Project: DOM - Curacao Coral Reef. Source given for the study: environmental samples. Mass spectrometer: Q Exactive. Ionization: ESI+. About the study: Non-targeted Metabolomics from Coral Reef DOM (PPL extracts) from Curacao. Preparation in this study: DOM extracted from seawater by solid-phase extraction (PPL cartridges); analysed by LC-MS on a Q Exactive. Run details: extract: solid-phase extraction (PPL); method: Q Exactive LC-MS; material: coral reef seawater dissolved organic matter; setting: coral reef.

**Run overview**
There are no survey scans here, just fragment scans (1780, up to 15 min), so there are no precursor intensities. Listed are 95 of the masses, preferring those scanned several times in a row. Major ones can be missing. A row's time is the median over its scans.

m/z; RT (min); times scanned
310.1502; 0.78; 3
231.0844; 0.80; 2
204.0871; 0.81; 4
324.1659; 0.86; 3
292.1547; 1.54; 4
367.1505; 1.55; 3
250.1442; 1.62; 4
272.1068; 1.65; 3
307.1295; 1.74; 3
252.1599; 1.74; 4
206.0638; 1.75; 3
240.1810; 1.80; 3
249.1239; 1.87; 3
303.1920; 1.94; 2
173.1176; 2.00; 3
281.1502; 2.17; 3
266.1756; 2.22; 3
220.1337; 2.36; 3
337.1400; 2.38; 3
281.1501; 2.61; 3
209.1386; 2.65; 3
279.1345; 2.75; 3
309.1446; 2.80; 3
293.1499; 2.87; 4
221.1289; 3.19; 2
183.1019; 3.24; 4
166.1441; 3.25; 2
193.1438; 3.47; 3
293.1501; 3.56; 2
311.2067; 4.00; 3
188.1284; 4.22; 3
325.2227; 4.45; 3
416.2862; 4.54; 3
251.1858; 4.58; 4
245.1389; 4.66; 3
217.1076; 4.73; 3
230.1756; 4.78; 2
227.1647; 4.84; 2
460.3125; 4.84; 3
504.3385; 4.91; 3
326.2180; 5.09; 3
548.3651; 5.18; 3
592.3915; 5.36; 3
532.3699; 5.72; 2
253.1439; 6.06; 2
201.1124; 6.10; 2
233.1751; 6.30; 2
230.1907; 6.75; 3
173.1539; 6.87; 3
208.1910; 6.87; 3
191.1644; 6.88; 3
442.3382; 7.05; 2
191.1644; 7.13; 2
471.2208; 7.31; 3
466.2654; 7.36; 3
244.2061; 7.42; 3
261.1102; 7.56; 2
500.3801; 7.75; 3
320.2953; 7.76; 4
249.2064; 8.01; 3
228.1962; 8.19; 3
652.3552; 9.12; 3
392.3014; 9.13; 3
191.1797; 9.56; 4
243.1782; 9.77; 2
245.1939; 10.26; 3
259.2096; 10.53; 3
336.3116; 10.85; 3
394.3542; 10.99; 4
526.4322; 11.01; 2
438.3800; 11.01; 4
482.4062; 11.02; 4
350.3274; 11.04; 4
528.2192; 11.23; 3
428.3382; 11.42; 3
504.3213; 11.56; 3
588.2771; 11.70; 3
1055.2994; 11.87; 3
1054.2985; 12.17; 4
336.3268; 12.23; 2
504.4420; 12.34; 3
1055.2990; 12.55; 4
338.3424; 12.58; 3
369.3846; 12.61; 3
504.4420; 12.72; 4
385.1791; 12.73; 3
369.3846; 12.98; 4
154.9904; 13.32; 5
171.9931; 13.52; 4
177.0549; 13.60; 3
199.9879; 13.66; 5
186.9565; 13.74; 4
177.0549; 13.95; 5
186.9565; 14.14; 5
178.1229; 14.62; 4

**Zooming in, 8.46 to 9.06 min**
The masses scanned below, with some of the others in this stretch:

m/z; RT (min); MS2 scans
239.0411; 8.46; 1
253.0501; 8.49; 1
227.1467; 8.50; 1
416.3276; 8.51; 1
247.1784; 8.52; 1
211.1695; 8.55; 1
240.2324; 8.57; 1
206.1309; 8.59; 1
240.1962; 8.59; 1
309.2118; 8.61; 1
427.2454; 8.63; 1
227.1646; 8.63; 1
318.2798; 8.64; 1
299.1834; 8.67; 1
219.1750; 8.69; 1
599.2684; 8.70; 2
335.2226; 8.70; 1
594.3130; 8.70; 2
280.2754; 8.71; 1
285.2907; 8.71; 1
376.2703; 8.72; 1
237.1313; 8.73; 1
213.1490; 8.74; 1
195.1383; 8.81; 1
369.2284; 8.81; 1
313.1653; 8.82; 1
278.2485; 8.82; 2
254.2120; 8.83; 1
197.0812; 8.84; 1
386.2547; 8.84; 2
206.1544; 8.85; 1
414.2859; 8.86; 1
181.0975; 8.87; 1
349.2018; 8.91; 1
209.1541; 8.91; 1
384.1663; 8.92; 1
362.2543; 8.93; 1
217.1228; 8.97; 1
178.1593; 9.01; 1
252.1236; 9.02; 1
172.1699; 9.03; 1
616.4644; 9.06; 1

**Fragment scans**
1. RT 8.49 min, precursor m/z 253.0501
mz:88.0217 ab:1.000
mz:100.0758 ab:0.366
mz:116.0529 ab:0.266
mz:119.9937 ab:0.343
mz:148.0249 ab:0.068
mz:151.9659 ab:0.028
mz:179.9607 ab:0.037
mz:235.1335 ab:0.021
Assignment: Ion C8H17N2OS3+, likely [M+H]+ of C8H16N2OS3; structure open. Estimated probability 0.99.
Peak assignments:
- 88.0217: C3H6NS+
- 100.0758: C5H10NO+
- 116.0529: C5H10NS+
- 119.9937: C3H6NS2+
- 148.0249: C5H10NS2+
Structure candidates for C8H16N2OS3 [M+H]+, most likely first:
- 0.07 CCN(CC)C(=S)SSC(=O)N(C)C (in silico)
- 0.06 CCN(CC)C(=O)SSC(=S)N(C)C (in silico)
- 0.87 something else

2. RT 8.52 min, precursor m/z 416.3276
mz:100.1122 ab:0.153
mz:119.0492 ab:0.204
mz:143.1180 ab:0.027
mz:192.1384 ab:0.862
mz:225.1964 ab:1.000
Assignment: Formula candidates: C25H42N3O2+, score 0.87. Top candidate: [M+H]+ of C25H41N3O2. Under C25H42N3O2+: fragments: 225.1964 C13H25N2O+, 192.1384 C12H18NO+, 119.0492 C8H7O+, 100.1122 C6H14N+.

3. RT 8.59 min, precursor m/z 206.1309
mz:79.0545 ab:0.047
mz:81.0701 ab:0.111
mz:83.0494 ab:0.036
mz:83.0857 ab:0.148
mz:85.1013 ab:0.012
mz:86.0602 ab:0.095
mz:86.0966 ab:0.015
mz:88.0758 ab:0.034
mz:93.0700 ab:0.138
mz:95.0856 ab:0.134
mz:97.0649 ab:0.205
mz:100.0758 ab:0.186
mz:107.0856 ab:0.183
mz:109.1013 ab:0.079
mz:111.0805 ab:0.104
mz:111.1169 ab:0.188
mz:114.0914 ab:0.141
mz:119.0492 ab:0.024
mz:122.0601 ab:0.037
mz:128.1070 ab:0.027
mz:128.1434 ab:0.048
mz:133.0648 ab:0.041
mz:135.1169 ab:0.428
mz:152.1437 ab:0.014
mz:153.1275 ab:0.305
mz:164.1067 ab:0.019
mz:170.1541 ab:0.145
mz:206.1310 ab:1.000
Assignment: Tentative composition C10H21ClNO+. Estimated probability 0.80.
Peak assignments:
- 79.0545: C6H7+
- 81.0701: C6H9+
- 83.0494: C5H7O+
- 83.0857: C6H11+
- 86.0602: C4H8NO+
- 88.0758: C4H10NO+
- 93.0700: C7H9+
- 95.0856: C7H11+
- 97.0649: C6H9O+
- 100.0758: C5H10NO+
- 107.0856: C8H11+
- 109.1013: C8H13+
- 111.0805: C7H11O+
- 111.1169: C8H15+ (loss of C2H6ClNO)
- 114.0914: C6H12NO+ (loss of C4H9Cl)
- 128.1070: C7H14NO+ (loss of C3H7Cl)
- 128.1434: C8H18N+ (loss of C2H3ClO)
- 170.1541: C10H20NO+ (loss of HCl)
- 206.1310: precursor

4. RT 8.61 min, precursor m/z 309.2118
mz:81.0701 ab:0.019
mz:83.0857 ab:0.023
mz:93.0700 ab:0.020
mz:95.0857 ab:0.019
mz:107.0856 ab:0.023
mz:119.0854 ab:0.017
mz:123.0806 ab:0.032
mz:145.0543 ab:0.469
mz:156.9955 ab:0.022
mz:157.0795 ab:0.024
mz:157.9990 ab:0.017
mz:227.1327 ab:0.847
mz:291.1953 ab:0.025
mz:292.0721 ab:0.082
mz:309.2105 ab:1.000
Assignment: Tentative composition C16H29N4S+. Estimated probability 0.68.
Peak assignments:
- 145.0543: C4H9N4S+
- 227.1327: C10H19N4S+ (loss of C6H10)
- 309.2105: precursor
Structure candidates for C16H28N4S [M+H]+, most likely first:
- 0.14 CN(C)c1nsc(N(C2CCCCC2)C2CCCCC2)n1 (in silico)
- 0.86 something else

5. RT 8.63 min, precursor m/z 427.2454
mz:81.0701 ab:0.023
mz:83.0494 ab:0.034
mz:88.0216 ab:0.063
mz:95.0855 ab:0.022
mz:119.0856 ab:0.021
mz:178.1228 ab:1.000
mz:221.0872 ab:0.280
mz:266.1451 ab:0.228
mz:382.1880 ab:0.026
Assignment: Formula candidates: C22H39N2O2S2+, score 0.65. Top candidate: [M+H]+ of C22H38N2O2S2. Under C22H39N2O2S2+: assigned product ions: 178.1228 C11H16NO+, 88.0216 C3H6NS+.

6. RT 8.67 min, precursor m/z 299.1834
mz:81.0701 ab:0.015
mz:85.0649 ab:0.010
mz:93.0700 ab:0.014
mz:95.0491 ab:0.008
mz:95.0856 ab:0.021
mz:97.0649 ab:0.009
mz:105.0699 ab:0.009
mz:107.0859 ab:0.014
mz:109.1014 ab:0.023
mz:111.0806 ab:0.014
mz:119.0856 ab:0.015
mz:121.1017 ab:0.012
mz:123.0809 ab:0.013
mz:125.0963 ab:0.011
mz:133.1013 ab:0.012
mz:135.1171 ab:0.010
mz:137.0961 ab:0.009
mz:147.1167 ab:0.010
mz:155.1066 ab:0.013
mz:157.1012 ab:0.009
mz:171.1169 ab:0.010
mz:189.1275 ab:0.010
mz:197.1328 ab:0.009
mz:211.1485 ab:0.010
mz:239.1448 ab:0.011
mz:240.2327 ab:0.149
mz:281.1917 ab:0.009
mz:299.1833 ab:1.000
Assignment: Composition C14H28NaO5+; not identified further. This ion alone may not settle the call.

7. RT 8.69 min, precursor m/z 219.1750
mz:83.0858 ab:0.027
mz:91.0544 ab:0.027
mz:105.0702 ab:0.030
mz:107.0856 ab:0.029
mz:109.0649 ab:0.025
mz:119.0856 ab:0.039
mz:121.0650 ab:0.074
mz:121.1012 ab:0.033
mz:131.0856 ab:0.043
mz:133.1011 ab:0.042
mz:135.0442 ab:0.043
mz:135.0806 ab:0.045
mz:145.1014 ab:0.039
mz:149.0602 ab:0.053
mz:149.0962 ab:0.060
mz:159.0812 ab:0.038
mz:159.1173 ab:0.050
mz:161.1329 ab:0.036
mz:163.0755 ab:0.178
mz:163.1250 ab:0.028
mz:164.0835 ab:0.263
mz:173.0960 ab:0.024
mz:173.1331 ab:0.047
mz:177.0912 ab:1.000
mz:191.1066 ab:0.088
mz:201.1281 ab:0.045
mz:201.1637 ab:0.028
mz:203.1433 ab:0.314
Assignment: Composition C15H23O+; not identified further.

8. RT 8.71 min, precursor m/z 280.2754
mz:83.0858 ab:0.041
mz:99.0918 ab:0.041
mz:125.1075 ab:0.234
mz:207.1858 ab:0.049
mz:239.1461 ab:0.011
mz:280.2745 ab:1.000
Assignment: Tentative composition C17H34N3+. Estimated probability 0.81.
Peak assignments:
- 83.0858: C6H11+
- 99.0918: C5H11N2+
- 125.1075: C7H13N2+
- 207.1858: C13H23N2+ (loss of C4H11N)
- 280.2745: precursor

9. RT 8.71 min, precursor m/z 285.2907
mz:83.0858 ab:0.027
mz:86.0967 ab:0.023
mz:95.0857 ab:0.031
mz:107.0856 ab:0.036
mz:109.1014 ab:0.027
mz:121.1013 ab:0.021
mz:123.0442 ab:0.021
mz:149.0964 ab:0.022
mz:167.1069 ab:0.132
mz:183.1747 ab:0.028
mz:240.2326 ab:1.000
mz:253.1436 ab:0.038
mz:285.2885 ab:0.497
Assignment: [M+H]+ of C17H36N2O; probably N-[3-(Dimethylamino)propyl]dodecanamide, CCCCCCCCCCCC(=O)NCCCN(C)C or a near isomer. Estimated probability 0.74.
Peak assignments:
- 240.2326: C15H30NO+ (loss of C2H7N)
- 285.2885: precursor

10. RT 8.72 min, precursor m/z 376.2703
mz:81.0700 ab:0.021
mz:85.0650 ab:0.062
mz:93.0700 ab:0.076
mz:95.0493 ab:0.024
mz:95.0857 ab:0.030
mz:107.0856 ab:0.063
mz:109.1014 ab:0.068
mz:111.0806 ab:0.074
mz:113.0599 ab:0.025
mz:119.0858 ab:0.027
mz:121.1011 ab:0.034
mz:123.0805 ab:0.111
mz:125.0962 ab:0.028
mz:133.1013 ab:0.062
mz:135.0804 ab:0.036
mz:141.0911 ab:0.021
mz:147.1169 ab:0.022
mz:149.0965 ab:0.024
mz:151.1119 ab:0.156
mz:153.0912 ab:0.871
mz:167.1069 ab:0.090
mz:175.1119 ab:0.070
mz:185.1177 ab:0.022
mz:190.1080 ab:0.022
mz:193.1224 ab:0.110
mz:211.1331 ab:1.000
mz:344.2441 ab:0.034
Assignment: Formula candidates: C19H38NO6+, score 0.52. Under C19H38NO6+: fragments: 193.1224 C12H17O2+, 175.1119 C12H15O+, 167.1069 C10H15O2+, 153.0912 C9H13O2+, 151.1119 C10H15O+, 133.1013 C10H13+, 123.0805 C8H11O+, 111.0806 C7H11O+, 109.1014 C8H13+, 107.0856 C8H11+, 93.0700 C7H9+, 85.0650 C5H9O+.

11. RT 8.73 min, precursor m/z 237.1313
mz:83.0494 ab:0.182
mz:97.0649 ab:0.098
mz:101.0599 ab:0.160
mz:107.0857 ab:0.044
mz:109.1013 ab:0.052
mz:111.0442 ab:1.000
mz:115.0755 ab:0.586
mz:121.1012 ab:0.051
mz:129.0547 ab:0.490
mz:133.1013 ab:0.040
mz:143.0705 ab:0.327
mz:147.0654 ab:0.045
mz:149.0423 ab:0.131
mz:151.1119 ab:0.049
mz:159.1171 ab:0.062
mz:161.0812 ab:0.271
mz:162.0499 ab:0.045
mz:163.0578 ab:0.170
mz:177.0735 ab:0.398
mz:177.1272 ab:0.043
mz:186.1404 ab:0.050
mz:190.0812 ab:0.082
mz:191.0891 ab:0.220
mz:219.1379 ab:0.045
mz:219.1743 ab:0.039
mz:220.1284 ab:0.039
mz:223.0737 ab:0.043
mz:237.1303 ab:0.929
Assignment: Composition C14H21OS+; not identified further. A better scan would help confirm this. Some main peaks are unassigned, so the spectrum may be mixed.

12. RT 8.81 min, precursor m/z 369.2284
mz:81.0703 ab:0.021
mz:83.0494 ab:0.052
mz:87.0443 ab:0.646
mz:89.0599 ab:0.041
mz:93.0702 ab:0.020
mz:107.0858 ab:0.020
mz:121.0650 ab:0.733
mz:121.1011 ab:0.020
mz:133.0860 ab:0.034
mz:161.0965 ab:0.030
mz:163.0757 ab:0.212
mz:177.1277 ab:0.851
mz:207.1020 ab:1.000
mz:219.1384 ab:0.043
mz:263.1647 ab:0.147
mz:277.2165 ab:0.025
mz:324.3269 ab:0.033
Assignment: [M+H]+ of C20H32O6, probably Cc1cc(CCC(=O)OCCOCCOCCO)cc(C(C)(C)C)c1O. Estimated probability 0.72. Class: Benzene and substituted derivatives.
Peak assignments:
- 83.0494: C5H7O+
- 87.0443: C4H7O2+
- 89.0599: C4H9O2+
- 121.0650: C8H9O+
- 163.0757: C10H11O2+
- 177.1277: C12H17O+
- 207.1020: C12H15O3+
- 219.1384: C14H19O2+
- 263.1647: C16H23O3+
Structure candidates for C20H32O6 [M+H]+, most likely first:
- 0.72 Cc1cc(CCC(=O)OCCOCCOCCO)cc(C(C)(C)C)c1O
- 0.28 something else

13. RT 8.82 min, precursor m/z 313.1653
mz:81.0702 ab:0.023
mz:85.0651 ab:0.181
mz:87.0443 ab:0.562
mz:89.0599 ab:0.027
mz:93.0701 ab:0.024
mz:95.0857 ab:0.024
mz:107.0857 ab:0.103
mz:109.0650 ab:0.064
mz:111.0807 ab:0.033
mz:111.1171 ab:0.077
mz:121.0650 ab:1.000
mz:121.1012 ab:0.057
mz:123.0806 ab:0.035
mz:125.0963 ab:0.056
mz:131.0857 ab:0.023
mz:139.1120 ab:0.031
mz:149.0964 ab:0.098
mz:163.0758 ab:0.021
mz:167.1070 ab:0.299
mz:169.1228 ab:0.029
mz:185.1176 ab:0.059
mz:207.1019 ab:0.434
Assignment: Ion C16H25O6+, likely [M+H]+ of C16H24O6; structure open. Estimated probability 0.93.
Peak assignments:
- 85.0651: C5H9O+
- 87.0443: C4H7O2+
- 107.0857: C8H11+
- 109.0650: C7H9O+
- 111.1171: C8H15+
- 121.0650: C8H9O+
- 121.1012: C9H13+
- 125.0963: C8H13O+
- 149.0964: C10H13O+
- 167.1070: C10H15O2+
- 185.1176: C10H17O3+
- 207.1019: C12H15O3+
Structure candidates for C16H24O6 [M+H]+, most likely first:
- 0.13 COc1ccc(CCC(=O)OCCOCCOCCO)cc1 (in silico)
- 0.87 something else

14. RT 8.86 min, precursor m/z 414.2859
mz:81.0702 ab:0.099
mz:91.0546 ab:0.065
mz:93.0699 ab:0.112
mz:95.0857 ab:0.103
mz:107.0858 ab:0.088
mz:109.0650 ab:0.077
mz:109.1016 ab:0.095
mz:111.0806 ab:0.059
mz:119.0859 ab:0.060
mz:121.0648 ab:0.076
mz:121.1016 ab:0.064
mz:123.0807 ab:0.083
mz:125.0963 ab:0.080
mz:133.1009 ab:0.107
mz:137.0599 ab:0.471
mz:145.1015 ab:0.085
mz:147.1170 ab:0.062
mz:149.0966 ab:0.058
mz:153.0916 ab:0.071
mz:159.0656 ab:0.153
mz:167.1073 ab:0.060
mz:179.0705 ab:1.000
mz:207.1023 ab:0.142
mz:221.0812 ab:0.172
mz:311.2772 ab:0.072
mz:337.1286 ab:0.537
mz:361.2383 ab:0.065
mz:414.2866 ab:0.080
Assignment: Ion C22H40NO6+, likely [M+NH4]+ of C22H36O6; structure open. A better scan would help confirm this. Estimated probability 0.77.
Peak assignments:
- 81.0702: C6H9+
- 91.0546: C7H7+
- 93.0699: C7H9+
- 95.0857: C7H11+
- 107.0858: C8H11+
- 109.0650: C7H9O+
- 109.1016: C8H13+
- 111.0806: C7H11O+
- 119.0859: C9H11+
- 121.0648: C8H9O+
- 121.1016: C9H13+
- 123.0807: C8H11O+
- 125.0963: C8H13O+
- 133.1009: C10H13+
- 137.0599: C8H9O2+
- 145.1015: C11H13+
- 147.1170: C11H15+
- 149.0966: C10H13O+
- 153.0916: C9H13O2+
- 159.0656: C7H11O4+
- 167.1073: C10H15O2+
- 179.0705: C10H11O3+
- 207.1023: C12H15O3+
- 221.0812: C12H13O4+
- 361.2383: C22H33O4+ (loss of 2 H2O + NH3)
- 414.2866: precursor
Structure candidates for C22H36O6 [M+NH4]+, most likely first:
- 0.12 CCOCCOCCOCCOC(=O)CCc1cc(C)c(O)c(C(C)(C)C)c1 (in silico)
- 0.88 something else

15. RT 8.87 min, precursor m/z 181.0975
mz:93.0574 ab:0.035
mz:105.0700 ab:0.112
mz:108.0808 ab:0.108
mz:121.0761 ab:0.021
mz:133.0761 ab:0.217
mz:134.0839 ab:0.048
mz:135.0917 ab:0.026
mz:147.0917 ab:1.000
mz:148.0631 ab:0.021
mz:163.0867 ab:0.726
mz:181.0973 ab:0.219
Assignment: Composition C9H13N2O2+; not identified further. Estimated probability 0.99. Class: Benzene and substituted derivatives.
Peak assignments:
- 105.0700: C8H9+ (loss of CH4N2O2)
- 108.0808: C7H10N+ (loss of C2H3NO2)
- 133.0761: C8H9N2+ (loss of CH4O2)
- 163.0867: C9H11N2O+ (loss of H2O)
- 181.0973: precursor

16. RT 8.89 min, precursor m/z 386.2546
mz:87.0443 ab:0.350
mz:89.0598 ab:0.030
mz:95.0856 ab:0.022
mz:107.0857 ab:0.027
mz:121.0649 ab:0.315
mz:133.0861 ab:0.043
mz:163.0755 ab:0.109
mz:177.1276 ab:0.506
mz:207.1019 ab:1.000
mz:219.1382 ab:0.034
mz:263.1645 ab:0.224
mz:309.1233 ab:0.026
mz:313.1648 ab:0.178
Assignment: Comes out with scan 12, and the two masses fit one molecule, C20H32O6, as [M+H]+ there and [M+NH4]+ here. [M+NH4]+ of C20H32O6, probably Cc1cc(CCC(=O)OCCOCCOCCO)cc(C(C)(C)C)c1O. Estimated probability 0.79. Class: Benzene and substituted derivatives.
Peak assignments:
- 87.0443: C4H7O2+
- 121.0649: C8H9O+
- 133.0861: C6H13O3+
- 163.0755: C10H11O2+
- 177.1276: C12H17O+
- 207.1019: C12H15O3+
- 313.1648: C16H25O6+ (loss of C4H11N)
Structure candidates for C20H32O6 [M+NH4]+, most likely first:
- 0.79 Cc1cc(CCC(=O)OCCOCCOCCO)cc(C(C)(C)C)c1O
- 0.21 something else

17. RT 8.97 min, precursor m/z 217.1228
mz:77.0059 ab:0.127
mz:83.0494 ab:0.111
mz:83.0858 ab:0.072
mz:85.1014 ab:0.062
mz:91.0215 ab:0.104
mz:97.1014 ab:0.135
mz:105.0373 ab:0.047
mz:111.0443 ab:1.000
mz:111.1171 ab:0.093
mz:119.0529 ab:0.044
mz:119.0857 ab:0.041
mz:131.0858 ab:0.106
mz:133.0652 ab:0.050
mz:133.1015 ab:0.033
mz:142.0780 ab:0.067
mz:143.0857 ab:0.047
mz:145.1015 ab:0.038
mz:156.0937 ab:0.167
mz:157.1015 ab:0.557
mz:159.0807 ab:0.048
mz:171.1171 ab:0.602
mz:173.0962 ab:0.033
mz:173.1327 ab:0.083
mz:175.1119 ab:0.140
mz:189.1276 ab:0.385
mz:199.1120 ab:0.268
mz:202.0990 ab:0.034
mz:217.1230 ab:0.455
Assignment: Composition C14H17O2+; not identified further. Estimated probability 1.00.
Peak assignments:
- 83.0494: C5H7O+
- 83.0858: C6H11+
- 85.1014: C6H13+
- 97.1014: C7H13+
- 111.0443: C6H7O2+
- 119.0857: C9H11+ (loss of C5H6O2)
- 131.0858: C10H11+ (loss of C4H6O2)
- 133.0652: C9H9O+ (loss of C5H8O)
- 143.0857: C11H11+ (loss of C3H6O2)
- 156.0937: C12H12+•
- 157.1015: C12H13+ (loss of C2H4O2)
- 159.0807: C11H11O+ (loss of C3H6O)
- 171.1171: C13H15+ (loss of CH2O2)
- 173.1327: C13H17+ (loss of CO2)
- 175.1119: C12H15O+ (loss of C2H2O)
- 189.1276: C13H17O+ (loss of CO)
- 199.1120: C14H15O+ (loss of H2O)
- 217.1230: precursor

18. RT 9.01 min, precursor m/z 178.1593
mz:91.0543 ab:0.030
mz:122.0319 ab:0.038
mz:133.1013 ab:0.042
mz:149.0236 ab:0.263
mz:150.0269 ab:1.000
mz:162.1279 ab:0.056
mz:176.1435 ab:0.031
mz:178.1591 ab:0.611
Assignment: Composition C12H20N+; not identified further. Some main peaks are unassigned, so the spectrum may be mixed.

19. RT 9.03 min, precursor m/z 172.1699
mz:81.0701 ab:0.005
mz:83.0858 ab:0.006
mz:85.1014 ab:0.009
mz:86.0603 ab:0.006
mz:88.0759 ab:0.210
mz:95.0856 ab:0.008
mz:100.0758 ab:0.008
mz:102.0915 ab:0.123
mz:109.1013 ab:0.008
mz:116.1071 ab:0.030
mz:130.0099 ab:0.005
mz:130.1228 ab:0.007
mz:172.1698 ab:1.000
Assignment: Ion C10H22NO+, likely [M+H]+ of C10H21NO; structure open. Estimated probability 1.00.
Peak assignments:
- 85.1014: C6H13+ (loss of C4H9NO)
- 88.0759: C4H10NO+ (loss of C6H12)
- 102.0915: C5H12NO+ (loss of C5H10)
- 116.1071: C6H14NO+ (loss of C4H8)
- 172.1698: precursor
Structure candidates for C10H21NO [M+H]+, most likely first:
- 0.20 Decanamide, CCCCCCCCCC(N)=O
- 0.80 something else

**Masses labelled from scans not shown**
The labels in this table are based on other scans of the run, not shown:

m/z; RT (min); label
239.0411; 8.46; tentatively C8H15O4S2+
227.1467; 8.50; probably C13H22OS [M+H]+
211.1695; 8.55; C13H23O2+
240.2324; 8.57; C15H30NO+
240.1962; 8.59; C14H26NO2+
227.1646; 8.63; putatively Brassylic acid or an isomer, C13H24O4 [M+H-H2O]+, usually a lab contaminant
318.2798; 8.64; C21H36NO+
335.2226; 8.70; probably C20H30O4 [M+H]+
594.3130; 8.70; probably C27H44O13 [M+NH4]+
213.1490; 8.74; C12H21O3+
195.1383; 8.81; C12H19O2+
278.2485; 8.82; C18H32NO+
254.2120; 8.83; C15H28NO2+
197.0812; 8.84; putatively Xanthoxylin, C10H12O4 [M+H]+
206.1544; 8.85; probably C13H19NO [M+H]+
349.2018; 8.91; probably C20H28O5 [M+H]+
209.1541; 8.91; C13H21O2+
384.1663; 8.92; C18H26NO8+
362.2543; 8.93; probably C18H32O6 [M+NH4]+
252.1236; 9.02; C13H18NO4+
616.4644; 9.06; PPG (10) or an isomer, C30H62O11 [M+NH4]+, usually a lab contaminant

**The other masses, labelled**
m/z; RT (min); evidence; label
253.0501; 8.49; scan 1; probably C8H16N2OS3 [M+H]+
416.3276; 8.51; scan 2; unknown
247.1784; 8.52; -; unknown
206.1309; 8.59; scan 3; tentatively C10H21ClNO+
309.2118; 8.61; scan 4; tentatively C16H29N4S+
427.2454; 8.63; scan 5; unknown
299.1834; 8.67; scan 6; probably C14H28NaO5+
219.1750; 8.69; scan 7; probably C15H23O+
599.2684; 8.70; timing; probably [M+Na]+ of the molecule that gives 594.3130 (C27H44O13)
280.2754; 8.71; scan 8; tentatively C17H34N3+
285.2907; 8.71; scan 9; likely N-[3-(Dimethylamino)propyl]dodecanamide or an isomer, C17H36N2O [M+H]+, usually a lab contaminant
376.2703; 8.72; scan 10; unknown
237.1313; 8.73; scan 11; probably C14H21OS+ (the spectrum may be mixed)
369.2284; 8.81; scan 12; likely Cc1cc(CCC(=O)OCCOCCOCCO)cc(C(C)(C)C)c1O, C20H32O6 [M+H]+, usually a lab contaminant
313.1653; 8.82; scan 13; probably C16H24O6 [M+H]+
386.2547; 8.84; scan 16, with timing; probably [M+NH4]+ of the molecule that gives 369.2284 (likely Cc1cc(CCC(=O)OCCOCCOCCO)cc(C(C)(C)C)c1O), usually a lab contaminant
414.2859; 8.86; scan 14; probably C22H36O6 [M+NH4]+
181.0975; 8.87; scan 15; C9H13N2O2+
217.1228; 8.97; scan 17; C14H17O2+
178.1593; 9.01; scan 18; probably C12H20N+ (the spectrum may be mixed)
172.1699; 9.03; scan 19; probably C10H21NO [M+H]+

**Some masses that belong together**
- At 8.70 min, 2 masses probably come from one molecule, C27H44O13: 594.3130 [M+NH4]+ and 599.2684 [M+Na]+.
- At 8.81 min, 2 masses probably come from one molecule, likely Cc1cc(CCC(=O)OCCOCCOCCO)cc(C(C)(C)C)c1O (C20H32O6), usually a lab contaminant: 369.2284 [M+H]+ and 386.2547 [M+NH4]+.